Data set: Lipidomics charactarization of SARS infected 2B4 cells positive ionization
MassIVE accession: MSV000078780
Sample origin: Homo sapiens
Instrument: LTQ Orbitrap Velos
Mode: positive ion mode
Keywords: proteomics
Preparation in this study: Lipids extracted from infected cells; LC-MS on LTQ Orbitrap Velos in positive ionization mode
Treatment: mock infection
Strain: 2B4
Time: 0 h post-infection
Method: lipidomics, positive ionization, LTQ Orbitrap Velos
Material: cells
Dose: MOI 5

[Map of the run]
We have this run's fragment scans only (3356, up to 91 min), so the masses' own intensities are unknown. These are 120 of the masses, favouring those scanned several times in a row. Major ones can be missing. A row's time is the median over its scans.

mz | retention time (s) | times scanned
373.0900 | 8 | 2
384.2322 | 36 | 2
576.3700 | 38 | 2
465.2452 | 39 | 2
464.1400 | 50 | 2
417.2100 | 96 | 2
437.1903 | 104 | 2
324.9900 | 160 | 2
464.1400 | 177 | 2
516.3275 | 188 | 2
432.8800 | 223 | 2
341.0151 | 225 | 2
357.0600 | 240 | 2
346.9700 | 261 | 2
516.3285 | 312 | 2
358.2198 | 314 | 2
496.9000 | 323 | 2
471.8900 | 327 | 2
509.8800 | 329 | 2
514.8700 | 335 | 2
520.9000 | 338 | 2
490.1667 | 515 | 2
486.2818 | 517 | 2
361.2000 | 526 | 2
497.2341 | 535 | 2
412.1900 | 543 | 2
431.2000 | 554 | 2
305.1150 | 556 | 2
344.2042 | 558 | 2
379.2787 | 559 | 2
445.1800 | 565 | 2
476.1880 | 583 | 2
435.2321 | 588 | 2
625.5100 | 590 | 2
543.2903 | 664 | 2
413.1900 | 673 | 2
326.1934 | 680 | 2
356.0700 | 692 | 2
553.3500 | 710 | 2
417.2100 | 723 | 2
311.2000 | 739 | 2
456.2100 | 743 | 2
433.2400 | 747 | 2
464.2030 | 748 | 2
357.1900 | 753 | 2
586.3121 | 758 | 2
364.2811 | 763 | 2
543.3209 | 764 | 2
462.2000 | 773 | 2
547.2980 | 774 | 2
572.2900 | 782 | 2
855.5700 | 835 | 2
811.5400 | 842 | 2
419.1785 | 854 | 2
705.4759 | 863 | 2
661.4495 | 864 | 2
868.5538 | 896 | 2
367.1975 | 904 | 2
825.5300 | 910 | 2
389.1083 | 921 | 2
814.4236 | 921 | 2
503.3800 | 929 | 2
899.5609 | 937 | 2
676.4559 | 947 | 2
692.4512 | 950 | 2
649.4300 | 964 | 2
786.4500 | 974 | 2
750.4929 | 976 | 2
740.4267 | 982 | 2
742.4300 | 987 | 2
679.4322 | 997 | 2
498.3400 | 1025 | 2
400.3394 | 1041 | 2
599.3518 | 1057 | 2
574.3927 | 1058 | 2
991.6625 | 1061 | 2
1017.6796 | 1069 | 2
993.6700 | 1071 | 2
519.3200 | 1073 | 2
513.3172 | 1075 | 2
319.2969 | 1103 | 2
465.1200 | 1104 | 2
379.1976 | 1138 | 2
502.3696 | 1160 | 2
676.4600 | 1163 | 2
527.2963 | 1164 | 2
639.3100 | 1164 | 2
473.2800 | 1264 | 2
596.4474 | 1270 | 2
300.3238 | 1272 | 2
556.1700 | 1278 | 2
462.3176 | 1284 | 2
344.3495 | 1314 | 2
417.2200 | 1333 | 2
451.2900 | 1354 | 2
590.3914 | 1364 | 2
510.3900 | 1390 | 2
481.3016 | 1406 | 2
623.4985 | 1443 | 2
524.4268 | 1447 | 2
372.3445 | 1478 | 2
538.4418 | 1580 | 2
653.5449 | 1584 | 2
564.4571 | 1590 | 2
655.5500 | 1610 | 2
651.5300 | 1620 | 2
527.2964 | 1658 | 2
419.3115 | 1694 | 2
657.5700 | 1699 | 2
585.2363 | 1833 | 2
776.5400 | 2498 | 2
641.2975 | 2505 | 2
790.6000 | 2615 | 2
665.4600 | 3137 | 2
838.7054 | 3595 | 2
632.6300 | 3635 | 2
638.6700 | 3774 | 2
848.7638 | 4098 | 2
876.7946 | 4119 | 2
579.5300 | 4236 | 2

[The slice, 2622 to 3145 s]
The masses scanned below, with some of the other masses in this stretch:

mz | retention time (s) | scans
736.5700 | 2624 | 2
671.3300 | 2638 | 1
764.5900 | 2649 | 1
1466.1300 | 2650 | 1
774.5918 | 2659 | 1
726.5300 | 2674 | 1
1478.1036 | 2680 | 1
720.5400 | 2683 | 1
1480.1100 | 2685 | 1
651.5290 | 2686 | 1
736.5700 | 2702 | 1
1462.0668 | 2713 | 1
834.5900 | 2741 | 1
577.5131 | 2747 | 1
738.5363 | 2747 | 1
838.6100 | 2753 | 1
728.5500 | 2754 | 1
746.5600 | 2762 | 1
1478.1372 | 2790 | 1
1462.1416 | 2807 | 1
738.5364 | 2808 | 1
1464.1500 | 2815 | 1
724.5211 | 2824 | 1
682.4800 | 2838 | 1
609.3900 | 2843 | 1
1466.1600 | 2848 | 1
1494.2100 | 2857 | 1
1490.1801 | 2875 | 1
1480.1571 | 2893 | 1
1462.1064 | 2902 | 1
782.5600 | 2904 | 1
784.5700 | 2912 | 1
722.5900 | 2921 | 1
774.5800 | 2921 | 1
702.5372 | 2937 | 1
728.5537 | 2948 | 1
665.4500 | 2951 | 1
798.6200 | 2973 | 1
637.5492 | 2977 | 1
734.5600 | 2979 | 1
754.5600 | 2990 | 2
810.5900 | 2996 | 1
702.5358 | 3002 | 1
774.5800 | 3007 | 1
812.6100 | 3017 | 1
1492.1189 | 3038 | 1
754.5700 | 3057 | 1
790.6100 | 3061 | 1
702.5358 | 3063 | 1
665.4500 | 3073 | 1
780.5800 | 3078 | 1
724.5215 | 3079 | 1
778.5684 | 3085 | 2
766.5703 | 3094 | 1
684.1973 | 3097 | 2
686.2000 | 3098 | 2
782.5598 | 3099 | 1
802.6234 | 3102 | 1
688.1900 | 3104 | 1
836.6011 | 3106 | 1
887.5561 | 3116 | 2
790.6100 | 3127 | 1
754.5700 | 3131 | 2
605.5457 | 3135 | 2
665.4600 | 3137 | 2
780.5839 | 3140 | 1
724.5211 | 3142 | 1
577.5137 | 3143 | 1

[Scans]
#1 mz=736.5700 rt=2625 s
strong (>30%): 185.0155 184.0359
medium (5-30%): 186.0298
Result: Formula candidates: C40H82NO8S+, score 0.16. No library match.

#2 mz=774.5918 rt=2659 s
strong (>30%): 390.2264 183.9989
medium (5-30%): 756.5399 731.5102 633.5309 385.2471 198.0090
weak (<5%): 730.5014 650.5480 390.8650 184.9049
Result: Best ion formula, uncertain: C43H85NO8P+. This scan alone may not settle the call.
Peak formulas, by exact mass: 183.9989: C3H7NO6P+; 385.2471: C21H38O4P+; 633.5309: C40H74O3P+

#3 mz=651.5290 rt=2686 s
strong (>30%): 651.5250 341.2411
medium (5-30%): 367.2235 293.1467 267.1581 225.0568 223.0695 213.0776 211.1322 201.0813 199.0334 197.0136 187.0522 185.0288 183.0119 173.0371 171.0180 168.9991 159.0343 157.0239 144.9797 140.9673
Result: Composition C43H71O4+; not identified further. This scan alone may not settle the call. Some main peaks are unassigned, so the spectrum may be mixed.

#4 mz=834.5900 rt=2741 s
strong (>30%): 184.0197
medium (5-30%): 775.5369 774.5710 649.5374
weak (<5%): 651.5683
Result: Best ion formula, uncertain: C48H85NO8P+.

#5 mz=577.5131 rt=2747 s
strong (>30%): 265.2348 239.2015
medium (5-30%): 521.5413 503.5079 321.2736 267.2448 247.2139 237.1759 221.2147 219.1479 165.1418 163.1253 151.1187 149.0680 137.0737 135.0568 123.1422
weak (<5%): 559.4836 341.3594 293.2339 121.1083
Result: Best ion formula, uncertain: C37H69O4+. This scan alone may not settle the call.

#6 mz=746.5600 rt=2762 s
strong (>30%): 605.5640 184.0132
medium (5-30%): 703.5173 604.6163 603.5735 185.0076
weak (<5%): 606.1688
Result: Best ion formula, uncertain: C41H81NO8P+. This scan alone may not settle the call.

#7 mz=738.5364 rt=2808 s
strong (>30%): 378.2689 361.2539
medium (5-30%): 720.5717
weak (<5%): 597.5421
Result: Best ion formula, uncertain: C42H77NO7P+. This scan alone may not settle the call.

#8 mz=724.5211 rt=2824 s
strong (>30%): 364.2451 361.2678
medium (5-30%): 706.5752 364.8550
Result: Best ion formula, uncertain: C41H75NO7P+. Likely class: Glycerophospholipids. This scan alone may not settle the call.
Peak formulas, by exact mass: 364.2451: C21H34NO4+

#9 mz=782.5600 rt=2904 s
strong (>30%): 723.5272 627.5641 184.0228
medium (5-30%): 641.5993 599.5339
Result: A weak lead: PC 36:4, C44H80NO8P, [M+H]+. This scan alone may not settle the call.
Peak formulas, by exact mass: 184.0228: C7H6NO5+; 599.5339: C40H71O3+; 627.5641: C42H75O3+; 723.5272: C42H76O7P+ loss of C2H5NO

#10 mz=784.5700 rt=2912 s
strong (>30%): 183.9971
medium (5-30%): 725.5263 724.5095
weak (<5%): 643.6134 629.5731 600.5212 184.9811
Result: Best ion formula, uncertain: C44H81NO8P+. The selected precursor is its M+2 isotope peak.

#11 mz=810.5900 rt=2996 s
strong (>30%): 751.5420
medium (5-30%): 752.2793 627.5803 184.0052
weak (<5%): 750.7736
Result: Best ion formula, uncertain: C46H85NO8P+. Some main peaks are unassigned, so the spectrum may be mixed.

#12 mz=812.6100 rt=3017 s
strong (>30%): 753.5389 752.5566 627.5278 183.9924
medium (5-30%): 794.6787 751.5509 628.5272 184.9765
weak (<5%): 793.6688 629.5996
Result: C46H87NO8P+; most likely C46H86NO8P as [M+H]+. No structure assigned.
Peak formulas, by exact mass: 627.5278: C41H71O4+; 628.5272: C40H70NO4+; 753.5389: C43H78O8P+ loss of C3H9N

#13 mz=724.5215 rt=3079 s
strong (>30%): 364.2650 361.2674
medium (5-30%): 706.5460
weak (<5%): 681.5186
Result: Best ion formula, uncertain: C41H75NO7P+.

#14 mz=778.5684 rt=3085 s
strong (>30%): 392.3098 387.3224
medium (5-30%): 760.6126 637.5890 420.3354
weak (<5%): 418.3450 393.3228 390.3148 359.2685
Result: Composition C45H81NO7P+; not identified further. This scan alone may not settle the call.

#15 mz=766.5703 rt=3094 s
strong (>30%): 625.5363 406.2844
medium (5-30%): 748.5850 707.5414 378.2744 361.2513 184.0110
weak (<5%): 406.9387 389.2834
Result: Best ion formula, uncertain: C44H81NO7P+. This scan alone may not settle the call.
Peak formulas, by exact mass: 361.2513: C26H33O+; 378.2744: C19H41NO4P+

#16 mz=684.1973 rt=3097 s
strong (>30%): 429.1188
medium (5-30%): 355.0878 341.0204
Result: Reads as siloxane background ion. This scan alone may not settle the call.

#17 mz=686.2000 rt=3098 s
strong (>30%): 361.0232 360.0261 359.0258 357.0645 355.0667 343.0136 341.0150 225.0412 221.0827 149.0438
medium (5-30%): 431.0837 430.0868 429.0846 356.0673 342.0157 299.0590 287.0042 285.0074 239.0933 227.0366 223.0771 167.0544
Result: Reads as siloxane background ion.

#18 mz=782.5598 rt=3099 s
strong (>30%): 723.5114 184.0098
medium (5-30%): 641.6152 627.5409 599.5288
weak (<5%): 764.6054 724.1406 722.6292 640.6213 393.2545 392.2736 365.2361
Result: A weak lead: PE 37:1, C42H82NO8P, [M+Na]+.

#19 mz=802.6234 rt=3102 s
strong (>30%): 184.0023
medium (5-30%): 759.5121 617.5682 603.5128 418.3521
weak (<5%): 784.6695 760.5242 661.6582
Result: Best ion formula, uncertain: C45H89NO8P+.

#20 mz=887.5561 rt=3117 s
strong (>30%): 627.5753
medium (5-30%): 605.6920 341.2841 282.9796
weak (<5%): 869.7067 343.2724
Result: Composition C45H85NaO13P+; not identified further. This scan alone may not settle the call.

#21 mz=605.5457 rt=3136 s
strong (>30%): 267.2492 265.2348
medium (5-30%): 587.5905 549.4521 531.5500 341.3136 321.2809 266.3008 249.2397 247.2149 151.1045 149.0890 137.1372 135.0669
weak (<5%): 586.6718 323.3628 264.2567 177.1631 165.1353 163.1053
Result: Composition C39H73O4+; not identified further. This scan alone may not settle the call.

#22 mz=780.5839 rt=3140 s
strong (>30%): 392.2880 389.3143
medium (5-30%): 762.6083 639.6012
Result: Best ion formula, uncertain: C45H83NO7P+. Likely class: Glycerophospholipids.
Peak formulas, by exact mass: 389.3143: C22H46O3P+; 392.2880: C20H43NO4P+; 639.6012: C44H79O2+

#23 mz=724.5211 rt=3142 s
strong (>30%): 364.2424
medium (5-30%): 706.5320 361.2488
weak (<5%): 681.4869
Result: Best ion formula, uncertain: C41H75NO7P+. This scan alone may not settle the call.

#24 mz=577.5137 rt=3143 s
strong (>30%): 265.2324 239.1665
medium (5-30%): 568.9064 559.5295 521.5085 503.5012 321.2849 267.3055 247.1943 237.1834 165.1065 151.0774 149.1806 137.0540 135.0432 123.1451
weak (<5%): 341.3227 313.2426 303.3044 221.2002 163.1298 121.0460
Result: Composition C37H69O4+; not identified further. This scan alone may not settle the call.

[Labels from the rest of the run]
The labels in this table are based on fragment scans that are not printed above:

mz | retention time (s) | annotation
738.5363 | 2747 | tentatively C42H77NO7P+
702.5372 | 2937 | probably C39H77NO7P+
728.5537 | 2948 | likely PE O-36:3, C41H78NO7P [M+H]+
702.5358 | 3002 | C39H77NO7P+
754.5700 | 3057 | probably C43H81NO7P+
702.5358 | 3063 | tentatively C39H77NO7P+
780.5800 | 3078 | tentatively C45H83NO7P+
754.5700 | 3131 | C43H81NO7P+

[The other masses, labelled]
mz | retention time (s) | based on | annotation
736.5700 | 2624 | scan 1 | unlabelled
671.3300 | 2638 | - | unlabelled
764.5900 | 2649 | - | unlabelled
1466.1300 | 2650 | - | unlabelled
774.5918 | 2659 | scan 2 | tentatively C43H85NO8P+
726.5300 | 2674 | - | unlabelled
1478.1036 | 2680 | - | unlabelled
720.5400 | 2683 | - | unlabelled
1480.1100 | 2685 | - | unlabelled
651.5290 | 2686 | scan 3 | probably C43H71O4+ (the spectrum may be mixed)
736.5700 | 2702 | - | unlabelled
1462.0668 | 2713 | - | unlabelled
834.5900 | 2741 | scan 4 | tentatively C48H85NO8P+
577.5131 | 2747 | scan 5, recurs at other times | tentatively C37H69O4+ (perhaps background, or a peak's tail)
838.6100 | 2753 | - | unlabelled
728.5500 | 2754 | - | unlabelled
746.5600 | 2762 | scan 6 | tentatively C41H81NO8P+
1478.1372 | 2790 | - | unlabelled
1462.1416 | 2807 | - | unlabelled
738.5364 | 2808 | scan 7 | tentatively C42H77NO7P+
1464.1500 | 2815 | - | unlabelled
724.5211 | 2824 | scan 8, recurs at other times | tentatively C41H75NO7P+ (perhaps background, or a peak's tail)
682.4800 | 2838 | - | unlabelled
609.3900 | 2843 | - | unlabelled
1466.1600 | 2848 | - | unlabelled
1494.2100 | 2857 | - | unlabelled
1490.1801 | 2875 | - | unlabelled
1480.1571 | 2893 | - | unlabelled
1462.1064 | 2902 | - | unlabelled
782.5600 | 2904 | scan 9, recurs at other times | tentatively PC 36:4, C44H80NO8P [M+H]+ (perhaps background, or a peak's tail)
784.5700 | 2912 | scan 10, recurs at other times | perhaps an isotope peak of C44H81NO8P+ (perhaps background, or a peak's tail)
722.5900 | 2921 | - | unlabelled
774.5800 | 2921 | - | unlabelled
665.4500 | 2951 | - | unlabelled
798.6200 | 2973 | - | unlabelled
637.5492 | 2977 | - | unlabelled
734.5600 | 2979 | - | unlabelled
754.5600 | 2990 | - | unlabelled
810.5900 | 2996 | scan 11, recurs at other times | tentatively C46H85NO8P+ (the spectrum may be mixed) (perhaps background, or a peak's tail)
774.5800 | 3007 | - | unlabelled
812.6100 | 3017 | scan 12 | probably C46H86NO8P [M+H]+
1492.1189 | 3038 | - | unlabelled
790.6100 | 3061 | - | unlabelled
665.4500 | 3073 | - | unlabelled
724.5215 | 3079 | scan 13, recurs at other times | tentatively C41H75NO7P+ (perhaps background, or a peak's tail)
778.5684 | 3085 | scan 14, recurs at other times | probably C45H81NO7P+ (perhaps background, or a peak's tail)
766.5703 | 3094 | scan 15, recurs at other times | tentatively C44H81NO7P+ (perhaps background, or a peak's tail)
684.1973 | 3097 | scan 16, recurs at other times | probably a siloxane background ion (perhaps background, or a peak's tail)
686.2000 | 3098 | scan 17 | probably a siloxane background ion
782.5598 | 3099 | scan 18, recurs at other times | tentatively PE 37:1, C42H82NO8P [M+Na]+ (perhaps background, or a peak's tail)
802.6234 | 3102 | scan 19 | tentatively C45H89NO8P+
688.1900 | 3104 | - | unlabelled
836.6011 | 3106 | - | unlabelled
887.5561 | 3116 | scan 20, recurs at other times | probably C45H85NaO13P+ (perhaps background, or a peak's tail)
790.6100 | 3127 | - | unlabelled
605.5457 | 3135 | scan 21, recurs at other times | probably C39H73O4+ (perhaps background, or a peak's tail)
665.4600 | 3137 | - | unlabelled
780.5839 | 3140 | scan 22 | tentatively C45H83NO7P+
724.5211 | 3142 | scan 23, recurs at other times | tentatively C41H75NO7P+ (perhaps background, or a peak's tail)
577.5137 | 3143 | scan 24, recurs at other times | probably C37H69O4+ (perhaps background, or a peak's tail)